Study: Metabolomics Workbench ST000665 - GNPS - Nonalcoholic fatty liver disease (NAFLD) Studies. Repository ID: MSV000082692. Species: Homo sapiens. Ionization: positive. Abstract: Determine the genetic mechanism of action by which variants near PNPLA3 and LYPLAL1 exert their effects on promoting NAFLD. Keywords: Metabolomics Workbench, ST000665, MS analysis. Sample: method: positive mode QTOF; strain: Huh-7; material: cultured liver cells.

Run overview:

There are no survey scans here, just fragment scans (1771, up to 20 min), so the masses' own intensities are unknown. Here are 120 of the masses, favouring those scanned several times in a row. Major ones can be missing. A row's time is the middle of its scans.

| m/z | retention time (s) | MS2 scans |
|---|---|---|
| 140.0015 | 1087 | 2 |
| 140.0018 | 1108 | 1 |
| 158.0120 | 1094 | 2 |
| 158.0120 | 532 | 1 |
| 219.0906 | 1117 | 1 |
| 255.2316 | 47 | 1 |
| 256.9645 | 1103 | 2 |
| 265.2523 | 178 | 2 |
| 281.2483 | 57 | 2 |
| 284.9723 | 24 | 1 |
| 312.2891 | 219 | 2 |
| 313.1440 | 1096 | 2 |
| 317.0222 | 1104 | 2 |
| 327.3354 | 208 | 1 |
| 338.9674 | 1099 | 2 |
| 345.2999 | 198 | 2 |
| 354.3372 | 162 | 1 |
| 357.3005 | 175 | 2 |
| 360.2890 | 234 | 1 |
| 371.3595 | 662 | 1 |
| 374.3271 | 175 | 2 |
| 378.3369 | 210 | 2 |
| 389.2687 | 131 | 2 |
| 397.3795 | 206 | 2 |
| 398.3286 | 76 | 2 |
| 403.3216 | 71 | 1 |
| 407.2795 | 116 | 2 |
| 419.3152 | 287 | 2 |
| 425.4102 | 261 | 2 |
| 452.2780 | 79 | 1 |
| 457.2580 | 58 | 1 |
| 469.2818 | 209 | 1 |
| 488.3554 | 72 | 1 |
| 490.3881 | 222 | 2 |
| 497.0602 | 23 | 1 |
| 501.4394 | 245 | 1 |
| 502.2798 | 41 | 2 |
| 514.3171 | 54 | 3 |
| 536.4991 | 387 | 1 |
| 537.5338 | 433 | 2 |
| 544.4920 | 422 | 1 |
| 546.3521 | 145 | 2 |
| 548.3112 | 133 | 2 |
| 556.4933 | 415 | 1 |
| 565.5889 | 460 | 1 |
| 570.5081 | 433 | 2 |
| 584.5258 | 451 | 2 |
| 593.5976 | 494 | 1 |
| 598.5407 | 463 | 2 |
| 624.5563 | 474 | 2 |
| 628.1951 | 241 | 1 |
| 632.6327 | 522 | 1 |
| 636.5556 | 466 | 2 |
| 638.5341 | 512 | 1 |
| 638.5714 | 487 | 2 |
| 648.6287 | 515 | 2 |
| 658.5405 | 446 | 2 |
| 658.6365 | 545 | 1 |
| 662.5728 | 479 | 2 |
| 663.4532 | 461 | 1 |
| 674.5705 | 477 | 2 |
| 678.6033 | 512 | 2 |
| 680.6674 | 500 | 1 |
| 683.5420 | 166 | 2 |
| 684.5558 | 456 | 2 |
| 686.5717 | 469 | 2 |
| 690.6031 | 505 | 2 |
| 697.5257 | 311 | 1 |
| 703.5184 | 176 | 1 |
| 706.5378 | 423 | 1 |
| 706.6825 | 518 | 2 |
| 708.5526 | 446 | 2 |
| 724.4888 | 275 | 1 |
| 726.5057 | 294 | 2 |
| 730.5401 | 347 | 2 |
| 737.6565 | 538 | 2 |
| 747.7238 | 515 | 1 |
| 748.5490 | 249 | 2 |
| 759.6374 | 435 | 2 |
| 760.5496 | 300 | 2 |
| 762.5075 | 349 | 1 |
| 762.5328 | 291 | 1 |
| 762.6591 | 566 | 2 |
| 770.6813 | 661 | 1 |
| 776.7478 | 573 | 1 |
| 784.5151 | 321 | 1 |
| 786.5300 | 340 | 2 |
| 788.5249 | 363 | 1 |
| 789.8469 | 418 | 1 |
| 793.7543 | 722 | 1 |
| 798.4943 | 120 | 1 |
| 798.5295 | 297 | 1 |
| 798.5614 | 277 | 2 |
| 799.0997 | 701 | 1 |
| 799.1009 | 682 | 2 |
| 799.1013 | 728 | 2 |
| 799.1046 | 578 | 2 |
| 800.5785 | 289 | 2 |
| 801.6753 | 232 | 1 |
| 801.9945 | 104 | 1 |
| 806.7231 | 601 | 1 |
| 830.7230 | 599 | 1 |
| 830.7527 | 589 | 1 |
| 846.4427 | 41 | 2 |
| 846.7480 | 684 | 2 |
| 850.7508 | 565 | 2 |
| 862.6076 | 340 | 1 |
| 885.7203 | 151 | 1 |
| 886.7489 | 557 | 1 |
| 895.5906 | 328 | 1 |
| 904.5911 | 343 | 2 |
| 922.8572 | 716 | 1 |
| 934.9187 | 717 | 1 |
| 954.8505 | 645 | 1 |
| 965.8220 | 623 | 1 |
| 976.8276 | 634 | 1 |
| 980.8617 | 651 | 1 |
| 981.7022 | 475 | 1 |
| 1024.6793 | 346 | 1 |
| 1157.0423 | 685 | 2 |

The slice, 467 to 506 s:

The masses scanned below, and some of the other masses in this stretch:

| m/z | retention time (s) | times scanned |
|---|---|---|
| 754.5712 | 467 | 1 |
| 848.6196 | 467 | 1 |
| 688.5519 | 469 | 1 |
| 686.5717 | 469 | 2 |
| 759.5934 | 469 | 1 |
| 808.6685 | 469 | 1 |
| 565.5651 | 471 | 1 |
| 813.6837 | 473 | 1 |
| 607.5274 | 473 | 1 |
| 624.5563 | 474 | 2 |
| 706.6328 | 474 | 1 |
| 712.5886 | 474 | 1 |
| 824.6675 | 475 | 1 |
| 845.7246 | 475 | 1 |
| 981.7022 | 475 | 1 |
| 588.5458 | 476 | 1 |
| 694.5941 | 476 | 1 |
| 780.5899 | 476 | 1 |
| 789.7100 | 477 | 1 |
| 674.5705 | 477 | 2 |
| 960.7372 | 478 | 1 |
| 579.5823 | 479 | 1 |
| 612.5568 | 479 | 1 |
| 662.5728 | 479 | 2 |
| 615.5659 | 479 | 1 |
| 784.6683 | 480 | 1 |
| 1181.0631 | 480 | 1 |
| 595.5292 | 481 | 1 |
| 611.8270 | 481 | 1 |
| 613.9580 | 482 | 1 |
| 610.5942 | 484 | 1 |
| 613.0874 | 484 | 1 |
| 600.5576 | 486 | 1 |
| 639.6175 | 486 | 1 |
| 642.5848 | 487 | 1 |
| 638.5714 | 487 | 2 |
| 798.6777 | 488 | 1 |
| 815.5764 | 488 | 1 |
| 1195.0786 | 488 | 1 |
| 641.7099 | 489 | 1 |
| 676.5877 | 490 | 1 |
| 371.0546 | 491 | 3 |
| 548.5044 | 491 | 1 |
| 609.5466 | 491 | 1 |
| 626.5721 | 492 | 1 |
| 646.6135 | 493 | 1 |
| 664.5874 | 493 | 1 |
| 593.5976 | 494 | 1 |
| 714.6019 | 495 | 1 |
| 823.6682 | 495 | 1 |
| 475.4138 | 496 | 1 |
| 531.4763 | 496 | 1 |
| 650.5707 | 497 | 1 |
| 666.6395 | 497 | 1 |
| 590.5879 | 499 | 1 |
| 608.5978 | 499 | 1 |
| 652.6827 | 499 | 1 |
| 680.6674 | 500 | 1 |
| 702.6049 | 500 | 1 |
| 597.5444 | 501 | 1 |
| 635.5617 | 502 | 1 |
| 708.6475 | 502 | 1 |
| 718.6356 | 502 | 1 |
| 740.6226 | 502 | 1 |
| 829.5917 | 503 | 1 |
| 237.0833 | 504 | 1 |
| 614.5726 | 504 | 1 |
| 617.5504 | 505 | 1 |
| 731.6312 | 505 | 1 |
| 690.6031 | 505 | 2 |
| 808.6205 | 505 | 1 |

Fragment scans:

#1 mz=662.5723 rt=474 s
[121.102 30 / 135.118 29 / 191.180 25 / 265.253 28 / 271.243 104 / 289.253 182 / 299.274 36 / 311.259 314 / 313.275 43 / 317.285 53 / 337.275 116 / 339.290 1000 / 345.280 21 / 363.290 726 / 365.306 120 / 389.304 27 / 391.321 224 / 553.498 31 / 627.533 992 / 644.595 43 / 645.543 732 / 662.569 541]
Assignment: Level 3: DG 18:1_20:3 | C41H72O5 | [M+NH4]+.
Peak formulas, by exact mass:
- 271.243: C20H31+
- 289.253: C20H33O+
- 311.259: C19H35O3+
- 313.275: C19H37O3+
- 317.285: C22H37O+
- 337.275: C21H37O3+
- 339.290: C21H39O3+
- 363.290: C23H39O3+
- 365.306: C23H41O3+
- 391.321: C25H43O3+
- 627.533: C41H71O4+ (H2O + NH3 lost)
- 645.543: C41H73O5+ (NH3 lost)
- 662.569: C41H76NO5+ (precursor)

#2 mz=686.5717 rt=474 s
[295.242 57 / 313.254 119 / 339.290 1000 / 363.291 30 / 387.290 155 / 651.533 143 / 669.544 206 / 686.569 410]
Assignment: Lipid: DG 18:1_22:5 (C43H72O5, [M+NH4]+).
Peak formulas, by exact mass:
- 295.242: C22H31+
- 313.254: C22H33O+
- 339.290: C21H39O3+
- 387.290: C25H39O3+
- 651.533: C43H71O4+ (H2O + NH3 lost)
- 669.544: C43H73O5+ (NH3 lost)
- 686.569: C43H76NO5+ (precursor)

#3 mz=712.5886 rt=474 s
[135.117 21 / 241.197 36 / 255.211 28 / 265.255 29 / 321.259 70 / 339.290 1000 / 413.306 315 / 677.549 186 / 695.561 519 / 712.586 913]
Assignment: Level 3: DG 18:1_24:6 | C45H74O5 | [M+NH4]+.
Peak formulas, by exact mass:
- 321.259: C24H33+
- 339.290: C21H39O3+
- 413.306: C27H41O3+
- 677.549: C45H73O4+ (H2O + NH3 lost)
- 695.561: C45H75O5+ (NH3 lost)
- 712.586: C45H78NO5+ (precursor)

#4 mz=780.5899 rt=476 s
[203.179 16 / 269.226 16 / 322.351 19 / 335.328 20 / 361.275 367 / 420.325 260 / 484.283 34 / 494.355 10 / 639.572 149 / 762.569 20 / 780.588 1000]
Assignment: Likely formula C45H82NO7P ([M+H]+, ion C45H83NO7P+). Class: Glycerophospholipids.
Peak formulas, by exact mass:
- 203.179: C15H23+
- 269.226: C20H29+
- 361.275: C23H37O3+
- 484.283: C25H43NO6P+
- 639.572: C43H75O3+
- 780.588: C45H83NO7P+ (precursor)

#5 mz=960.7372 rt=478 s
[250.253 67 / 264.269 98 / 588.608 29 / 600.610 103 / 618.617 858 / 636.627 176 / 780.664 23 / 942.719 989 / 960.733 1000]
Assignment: Likely formula C53H101NO13 ([M+H]+, ion C53H102NO13+). Class: Sphingolipids.
Peak formulas, by exact mass:
- 250.253: C17H32N+
- 264.269: C18H34N+
- 600.610: C41H78NO+
- 618.617: C41H80NO2+
- 636.627: C41H82NO3+
- 942.719: C53H100NO12+ (H2O lost)
- 960.733: C53H102NO13+ (precursor)

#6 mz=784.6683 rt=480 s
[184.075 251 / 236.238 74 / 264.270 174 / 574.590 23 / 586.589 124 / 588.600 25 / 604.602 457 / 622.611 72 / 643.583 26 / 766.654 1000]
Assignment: Likely formula C46H89NO8 ([M+H]+, ion C46H90NO8+). Class: Sphingolipids.
Peak formulas, by exact mass:
- 236.238: C16H30N+
- 264.270: C18H34N+
- 604.602: C40H78NO2+
- 622.611: C40H80NO3+
- 766.654: C46H88NO7+ (H2O lost)

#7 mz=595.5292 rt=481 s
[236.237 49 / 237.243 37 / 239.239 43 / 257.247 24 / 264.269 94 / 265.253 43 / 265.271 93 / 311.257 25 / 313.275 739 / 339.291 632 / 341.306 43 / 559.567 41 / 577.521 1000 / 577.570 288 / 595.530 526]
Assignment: Composition C37H71O5+; not identified further.
Peak formulas, by exact mass:
- 239.239: C16H31O+
- 265.253: C18H33O+
- 313.275: C19H37O3+
- 339.291: C21H39O3+
- 341.306: C21H41O3+
- 577.521: C37H69O4+ (H2O lost)
- 595.530: C37H71O5+ (precursor)

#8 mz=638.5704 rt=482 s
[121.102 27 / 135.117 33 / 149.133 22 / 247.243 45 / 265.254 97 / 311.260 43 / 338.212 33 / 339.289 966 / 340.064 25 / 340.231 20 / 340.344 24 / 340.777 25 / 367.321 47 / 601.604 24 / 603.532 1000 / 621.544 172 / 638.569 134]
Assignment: diacylglycerol; DG 18:1_18:1; C39H72O5; [M+NH4]+. Double-bond positions are not determined.
Peak formulas, by exact mass:
- 247.243: C18H31+
- 265.254: C18H33O+
- 311.260: C19H35O3+
- 339.289: C21H39O3+
- 367.321: C23H43O3+
- 603.532: C39H71O4+ (H2O + NH3 lost)
- 621.544: C39H73O5+ (NH3 lost)
- 638.569: C39H76NO5+ (precursor)

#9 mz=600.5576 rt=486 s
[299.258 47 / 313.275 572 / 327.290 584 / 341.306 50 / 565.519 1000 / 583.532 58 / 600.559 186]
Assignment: DG 16:0_17:0, C36H70O5, [M+NH4]+; diacylglycerol by its class-specific fragments. The spectrum gives chain length, not branching or attachment site.
Peak formulas, by exact mass:
- 299.258: C18H35O3+
- 313.275: C19H37O3+
- 327.290: C20H39O3+
- 341.306: C21H41O3+
- 565.519: C36H69O4+ (H2O + NH3 lost)
- 583.532: C36H71O5+ (NH3 lost)
- 600.559: C36H74NO5+ (precursor)

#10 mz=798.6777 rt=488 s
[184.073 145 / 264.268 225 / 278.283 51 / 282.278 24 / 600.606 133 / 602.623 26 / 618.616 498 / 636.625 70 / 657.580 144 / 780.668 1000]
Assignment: Likely formula C47H91NO8 ([M+H]+, ion C47H92NO8+). Class: Sphingolipids.
Peak formulas, by exact mass:
- 264.268: C18H34N+
- 278.283: C19H36N+
- 600.606: C41H78NO+
- 618.616: C41H80NO2+
- 780.668: C47H90NO7+ (H2O lost)

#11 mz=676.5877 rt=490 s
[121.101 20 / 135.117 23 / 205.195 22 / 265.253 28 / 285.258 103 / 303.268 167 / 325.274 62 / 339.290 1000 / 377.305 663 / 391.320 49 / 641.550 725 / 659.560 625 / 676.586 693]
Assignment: The fragments point to diacylglycerol: DG 18:1_21:3, C42H74O5, [M+NH4]+.
Peak formulas, by exact mass:
- 285.258: C21H33+
- 303.268: C21H35O+
- 325.274: C20H37O3+
- 339.290: C21H39O3+
- 377.305: C24H41O3+
- 391.320: C25H43O3+
- 641.550: C42H73O4+ (H2O + NH3 lost)
- 659.560: C42H75O5+ (NH3 lost)
- 676.586: C42H78NO5+ (precursor)

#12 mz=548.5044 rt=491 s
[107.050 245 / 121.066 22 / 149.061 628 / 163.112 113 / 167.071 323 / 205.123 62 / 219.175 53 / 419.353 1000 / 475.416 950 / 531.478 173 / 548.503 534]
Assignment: Composition C35H66NO3+; not identified further. Class: Fatty Acyls.
Peak formulas, by exact mass:
- 149.061: C9H9O2+
- 163.112: C11H15O+
- 167.071: C9H11O3+
- 205.123: C13H17O2+
- 219.175: C15H23O+
- 419.353: C27H47O3+
- 475.416: C31H55O3+ (C4H11N lost)
- 531.478: C35H63O3+ (NH3 lost)
- 548.503: C35H66NO3+ (precursor)

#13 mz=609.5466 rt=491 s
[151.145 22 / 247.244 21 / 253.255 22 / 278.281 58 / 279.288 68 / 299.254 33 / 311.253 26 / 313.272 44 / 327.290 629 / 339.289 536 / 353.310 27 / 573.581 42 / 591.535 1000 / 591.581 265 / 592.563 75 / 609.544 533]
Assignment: Likely formula C38H72O5 ([M+H]+, ion C38H73O5+). Class: Glycerolipids.
Peak formulas, by exact mass:
- 327.290: C20H39O3+
- 339.289: C21H39O3+
- 591.535: C38H71O4+ (H2O lost)
- 609.544: C38H73O5+ (precursor)

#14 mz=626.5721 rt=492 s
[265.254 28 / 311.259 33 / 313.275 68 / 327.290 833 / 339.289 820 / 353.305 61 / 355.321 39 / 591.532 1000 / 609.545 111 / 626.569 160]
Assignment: Comes out with scan 13, and the two masses fit one molecule, C38H72O5, as [M+H]+ there and [M+NH4]+ here. Fragments are those of a diacylglycerol. Mass fits DG 17:0_18:1, C38H72O5, as [M+NH4]+. Double-bond positions are not determined.
Peak formulas, by exact mass:
- 313.275: C19H37O3+
- 327.290: C20H39O3+
- 339.289: C21H39O3+
- 353.305: C22H41O3+
- 591.532: C38H71O4+ (H2O + NH3 lost)
- 609.545: C38H73O5+ (NH3 lost)
- 626.569: C38H76NO5+ (precursor)

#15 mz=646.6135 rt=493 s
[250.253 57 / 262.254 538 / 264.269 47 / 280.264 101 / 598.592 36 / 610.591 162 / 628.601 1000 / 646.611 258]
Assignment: Likely formula C42H79NO3 ([M+H]+, ion C42H80NO3+). Class: Sphingolipids.
Peak formulas, by exact mass:
- 250.253: C17H32N+
- 262.254: C18H32N+
- 264.269: C18H34N+
- 280.264: C18H34NO+
- 610.591: C42H76NO+ (2 H2O lost)
- 628.601: C42H78NO2+ (H2O lost)
- 646.611: C42H80NO3+ (precursor)

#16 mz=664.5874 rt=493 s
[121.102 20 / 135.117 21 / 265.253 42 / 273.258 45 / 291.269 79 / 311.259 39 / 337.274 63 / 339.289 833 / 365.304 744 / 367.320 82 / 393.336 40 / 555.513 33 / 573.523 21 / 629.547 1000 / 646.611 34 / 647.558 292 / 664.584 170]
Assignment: diacylglycerol; DG 18:1_20:2; C41H74O5; [M+NH4]+.
Peak formulas, by exact mass:
- 265.253: C18H33O+
- 273.258: C20H33+
- 291.269: C20H35O+
- 337.274: C21H37O3+
- 339.289: C21H39O3+
- 365.304: C23H41O3+
- 367.320: C23H43O3+
- 393.336: C25H45O3+
- 647.558: C41H75O5+ (NH3 lost)
- 664.584: C41H78NO5+ (precursor)

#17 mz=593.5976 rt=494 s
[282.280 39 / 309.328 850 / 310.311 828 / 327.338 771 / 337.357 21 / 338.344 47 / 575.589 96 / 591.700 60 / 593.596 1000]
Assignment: Composition C38H77N2O2+; not identified further. Class: Fatty Acyls.
Peak formulas, by exact mass:
- 282.280: C18H36NO+
- 309.328: C20H41N2+
- 310.311: C20H40NO+
- 327.338: C20H43N2O+
- 338.344: C22H44NO+
- 575.589: C38H75N2O+ (H2O lost)
- 593.596: C38H77N2O2+ (precursor)

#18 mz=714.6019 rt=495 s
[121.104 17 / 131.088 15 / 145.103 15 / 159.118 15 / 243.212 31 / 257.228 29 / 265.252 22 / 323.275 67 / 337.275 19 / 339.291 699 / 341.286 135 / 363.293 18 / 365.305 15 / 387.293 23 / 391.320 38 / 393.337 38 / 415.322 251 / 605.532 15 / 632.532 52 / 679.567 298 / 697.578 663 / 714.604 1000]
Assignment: The fragments point to diacylglycerol: DG 18:1_24:5, C45H76O5, [M+NH4]+. Chain lengths come from the fragments; sn-positions and double-bond positions are open.
Peak formulas, by exact mass:
- 243.212: C18H27+
- 257.228: C19H29+
- 323.275: C24H35+
- 339.291: C21H39O3+
- 341.286: C24H37O+
- 391.320: C25H43O3+
- 393.337: C25H45O3+
- 415.322: C27H43O3+
- 679.567: C45H75O4+ (H2O + NH3 lost)
- 697.578: C45H77O5+ (NH3 lost)
- 714.604: C45H80NO5+ (precursor)

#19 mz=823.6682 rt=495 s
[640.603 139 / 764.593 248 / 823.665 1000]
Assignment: [M+Na]+ of SM 41:1;O2, C46H93N2O6P.
Peak formulas, by exact mass:
- 764.593: C43H84NNaO6P+ (C3H9N lost)
- 823.665: C46H93N2NaO6P+ (precursor)

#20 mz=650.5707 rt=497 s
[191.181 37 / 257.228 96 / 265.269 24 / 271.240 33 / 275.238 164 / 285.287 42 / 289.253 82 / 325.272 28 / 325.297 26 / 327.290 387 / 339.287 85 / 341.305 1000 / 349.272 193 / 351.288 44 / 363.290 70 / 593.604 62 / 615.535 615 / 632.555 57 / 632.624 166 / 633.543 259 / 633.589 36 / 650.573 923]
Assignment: [M+NH4]+ of DG 37:3, C40H72O5 (rule-based lipid annotation). Only the total of carbons and double bonds is known.
Peak formulas, by exact mass:
- 257.228: C19H29+
- 275.238: C19H31O+
- 289.253: C20H33O+
- 327.290: C20H39O3+
- 341.305: C21H41O3+
- 349.272: C22H37O3+
- 351.288: C22H39O3+
- 363.290: C23H39O3+
- 615.535: C40H71O4+ (H2O + NH3 lost)
- 633.543: C40H73O5+ (NH3 lost)
- 650.573: C40H76NO5+ (precursor)

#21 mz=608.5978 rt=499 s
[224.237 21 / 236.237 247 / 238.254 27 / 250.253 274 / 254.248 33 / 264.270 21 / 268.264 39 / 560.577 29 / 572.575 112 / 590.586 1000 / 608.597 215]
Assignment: Tentatively the lipid Cer 39:1;O2 (C39H77NO3, [M+H]+).
Peak formulas, by exact mass:
- 236.237: C16H30N+
- 250.253: C17H32N+
- 572.575: C39H74NO+ (2 H2O lost)
- 590.586: C39H76NO2+ (H2O lost)
- 608.597: C39H78NO3+ (precursor)

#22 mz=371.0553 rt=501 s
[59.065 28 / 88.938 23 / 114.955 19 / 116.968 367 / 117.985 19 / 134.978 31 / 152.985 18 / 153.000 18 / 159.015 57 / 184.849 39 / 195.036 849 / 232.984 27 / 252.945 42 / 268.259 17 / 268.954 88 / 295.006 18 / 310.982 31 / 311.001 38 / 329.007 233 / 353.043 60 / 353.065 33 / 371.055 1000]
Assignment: Reads as metal adduct ion.

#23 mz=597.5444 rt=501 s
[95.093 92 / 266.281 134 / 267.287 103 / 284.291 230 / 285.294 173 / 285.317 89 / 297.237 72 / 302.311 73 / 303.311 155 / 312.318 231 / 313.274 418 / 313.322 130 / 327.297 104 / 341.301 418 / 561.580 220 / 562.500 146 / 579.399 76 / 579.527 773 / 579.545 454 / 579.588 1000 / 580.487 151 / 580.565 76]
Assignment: Ion formula probably C37H73O5+.

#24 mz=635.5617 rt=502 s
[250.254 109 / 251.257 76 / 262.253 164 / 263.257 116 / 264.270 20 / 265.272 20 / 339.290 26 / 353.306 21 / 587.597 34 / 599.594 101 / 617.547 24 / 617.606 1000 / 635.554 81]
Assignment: Ion formula probably C40H75O5+. This ion alone may not settle the call. Some main peaks are unassigned, so the spectrum may be mixed.

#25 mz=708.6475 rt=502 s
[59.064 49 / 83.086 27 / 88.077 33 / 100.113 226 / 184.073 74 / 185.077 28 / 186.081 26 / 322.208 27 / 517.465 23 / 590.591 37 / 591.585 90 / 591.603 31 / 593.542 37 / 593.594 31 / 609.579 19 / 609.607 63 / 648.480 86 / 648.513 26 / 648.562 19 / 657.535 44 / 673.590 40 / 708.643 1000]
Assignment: Fragments with one fitting formula: 100.113 C6H14N+, 83.086 C6H11+.

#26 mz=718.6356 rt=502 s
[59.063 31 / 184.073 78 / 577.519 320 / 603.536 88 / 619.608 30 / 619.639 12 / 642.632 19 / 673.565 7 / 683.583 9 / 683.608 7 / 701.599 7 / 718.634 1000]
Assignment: Tentative formulas, best first: C45H84NO5+, score 0.56. Under C45H84NO5+: assigned ions: 603.536 C39H71O4+, 577.519 C37H69O4+.

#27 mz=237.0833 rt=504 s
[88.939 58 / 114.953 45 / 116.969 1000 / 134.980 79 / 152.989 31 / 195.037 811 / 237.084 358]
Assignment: Reads as inorganic or metal-containing ion.

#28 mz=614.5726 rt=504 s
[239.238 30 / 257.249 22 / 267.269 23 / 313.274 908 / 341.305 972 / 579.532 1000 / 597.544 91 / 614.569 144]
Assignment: The fragments point to diacylglycerol: DG 16:0_18:0, C37H72O5, [M+NH4]+.
Peak formulas, by exact mass:
- 313.274: C19H37O3+
- 341.305: C21H41O3+
- 579.532: C37H71O4+ (H2O + NH3 lost)
- 597.544: C37H73O5+ (NH3 lost)
- 614.569: C37H76NO5+ (precursor)

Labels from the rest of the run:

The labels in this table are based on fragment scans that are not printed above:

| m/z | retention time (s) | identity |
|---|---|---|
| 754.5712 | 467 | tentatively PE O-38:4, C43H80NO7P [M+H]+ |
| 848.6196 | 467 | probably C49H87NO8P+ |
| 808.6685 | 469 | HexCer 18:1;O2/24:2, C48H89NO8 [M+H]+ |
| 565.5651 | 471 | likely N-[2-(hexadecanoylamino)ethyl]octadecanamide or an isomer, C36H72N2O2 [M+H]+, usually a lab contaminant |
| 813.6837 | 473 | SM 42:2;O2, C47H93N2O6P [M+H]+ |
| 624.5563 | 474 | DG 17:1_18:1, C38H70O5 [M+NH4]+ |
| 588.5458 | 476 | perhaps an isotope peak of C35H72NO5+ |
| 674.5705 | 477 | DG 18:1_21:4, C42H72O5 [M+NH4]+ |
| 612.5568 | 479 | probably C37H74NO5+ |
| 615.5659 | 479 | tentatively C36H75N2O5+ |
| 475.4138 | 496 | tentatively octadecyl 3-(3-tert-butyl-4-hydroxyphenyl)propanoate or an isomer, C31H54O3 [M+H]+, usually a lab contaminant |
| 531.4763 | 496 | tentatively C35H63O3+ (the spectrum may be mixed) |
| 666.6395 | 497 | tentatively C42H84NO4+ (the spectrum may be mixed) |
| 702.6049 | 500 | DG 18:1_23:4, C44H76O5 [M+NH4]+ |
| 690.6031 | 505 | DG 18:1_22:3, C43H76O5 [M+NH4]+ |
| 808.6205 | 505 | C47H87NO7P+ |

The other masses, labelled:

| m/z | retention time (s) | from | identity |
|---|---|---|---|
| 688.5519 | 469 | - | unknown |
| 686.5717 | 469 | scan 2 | DG 18:1_22:5, C43H72O5 [M+NH4]+ |
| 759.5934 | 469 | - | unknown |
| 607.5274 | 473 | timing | probably [M+H]+ of the molecule that gives 624.5563 (DG 17:1_18:1) |
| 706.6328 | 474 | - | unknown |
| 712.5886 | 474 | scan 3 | DG 18:1_24:6, C45H74O5 [M+NH4]+ |
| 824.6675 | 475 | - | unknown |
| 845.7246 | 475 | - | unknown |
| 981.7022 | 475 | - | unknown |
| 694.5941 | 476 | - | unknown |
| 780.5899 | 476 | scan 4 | probably C45H82NO7P [M+H]+ |
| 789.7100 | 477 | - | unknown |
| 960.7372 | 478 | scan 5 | probably C53H101NO13 [M+H]+ |
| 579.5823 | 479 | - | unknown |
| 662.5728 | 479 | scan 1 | DG 18:1_20:3, C41H72O5 [M+NH4]+ |
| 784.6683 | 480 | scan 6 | probably C46H89NO8 [M+H]+ |
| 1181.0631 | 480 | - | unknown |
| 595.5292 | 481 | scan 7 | C37H71O5+ |
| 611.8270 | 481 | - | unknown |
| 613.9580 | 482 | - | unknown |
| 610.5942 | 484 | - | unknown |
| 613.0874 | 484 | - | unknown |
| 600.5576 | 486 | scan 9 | DG 16:0_17:0, C36H70O5 [M+NH4]+ |
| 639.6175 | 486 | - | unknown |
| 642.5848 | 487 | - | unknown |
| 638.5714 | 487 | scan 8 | DG 18:1_18:1, C39H72O5 [M+NH4]+ |
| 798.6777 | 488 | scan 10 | probably C47H91NO8 [M+H]+ |
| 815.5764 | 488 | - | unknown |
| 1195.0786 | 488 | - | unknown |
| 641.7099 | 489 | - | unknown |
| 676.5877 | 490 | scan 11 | DG 18:1_21:3, C42H74O5 [M+NH4]+ |
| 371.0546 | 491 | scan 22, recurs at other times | probably a metal adduct ion (perhaps background, or a peak's tail) |
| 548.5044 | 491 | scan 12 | C35H66NO3+ |
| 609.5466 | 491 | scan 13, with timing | probably [M+H]+ of the molecule that gives 626.5721 (DG 17:0_18:1) |
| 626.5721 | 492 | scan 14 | DG 17:0_18:1, C38H72O5 [M+NH4]+ |
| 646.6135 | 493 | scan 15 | probably C42H79NO3 [M+H]+ |
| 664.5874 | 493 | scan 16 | DG 18:1_20:2, C41H74O5 [M+NH4]+ |
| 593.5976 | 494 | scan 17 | C38H77N2O2+ |
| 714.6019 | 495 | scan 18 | DG 18:1_24:5, C45H76O5 [M+NH4]+ |
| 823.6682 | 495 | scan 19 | SM 41:1;O2, C46H93N2O6P [M+Na]+ |
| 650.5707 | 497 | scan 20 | DG 37:3, C40H72O5 [M+NH4]+ |
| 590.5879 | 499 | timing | probably [M+H-H2O]+ of the molecule that gives 608.5978 (tentatively Cer 39:1;O2) |
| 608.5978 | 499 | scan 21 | tentatively Cer 39:1;O2, C39H77NO3 [M+H]+ |
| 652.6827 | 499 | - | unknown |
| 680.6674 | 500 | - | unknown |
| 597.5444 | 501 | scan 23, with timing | probably [M+H]+ of the molecule that gives 614.5726 (DG 16:0_18:0) |
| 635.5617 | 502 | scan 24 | tentatively C40H75O5+ (the spectrum may be mixed) |
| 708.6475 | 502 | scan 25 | unknown |
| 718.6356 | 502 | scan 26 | unknown |
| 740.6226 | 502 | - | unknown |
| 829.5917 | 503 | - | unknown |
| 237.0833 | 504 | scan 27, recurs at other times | probably an inorganic or metal-containing ion (perhaps background, or a peak's tail) |
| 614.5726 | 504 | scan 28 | DG 16:0_18:0, C37H72O5 [M+NH4]+ |
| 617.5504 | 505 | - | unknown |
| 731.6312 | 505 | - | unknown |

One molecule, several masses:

- At 474 s, 2 masses probably come from one molecule, DG 17:1_18:1 (C38H70O5): 624.5563 [M+NH4]+ and 607.5274 [M+H]+.
- At 492 s, 2 masses probably come from one molecule, DG 17:0_18:1 (C38H72O5): 626.5721 [M+NH4]+ and 609.5466 [M+H]+.
- At 499 s, 2 masses probably come from one molecule, tentatively Cer 39:1;O2 (C39H77NO3): 608.5978 [M+H]+ and 590.5879 [M+H-H2O]+.
- At 504 s, 2 masses probably come from one molecule, DG 16:0_18:0 (C37H72O5): 614.5726 [M+NH4]+ and 597.5444 [M+H]+.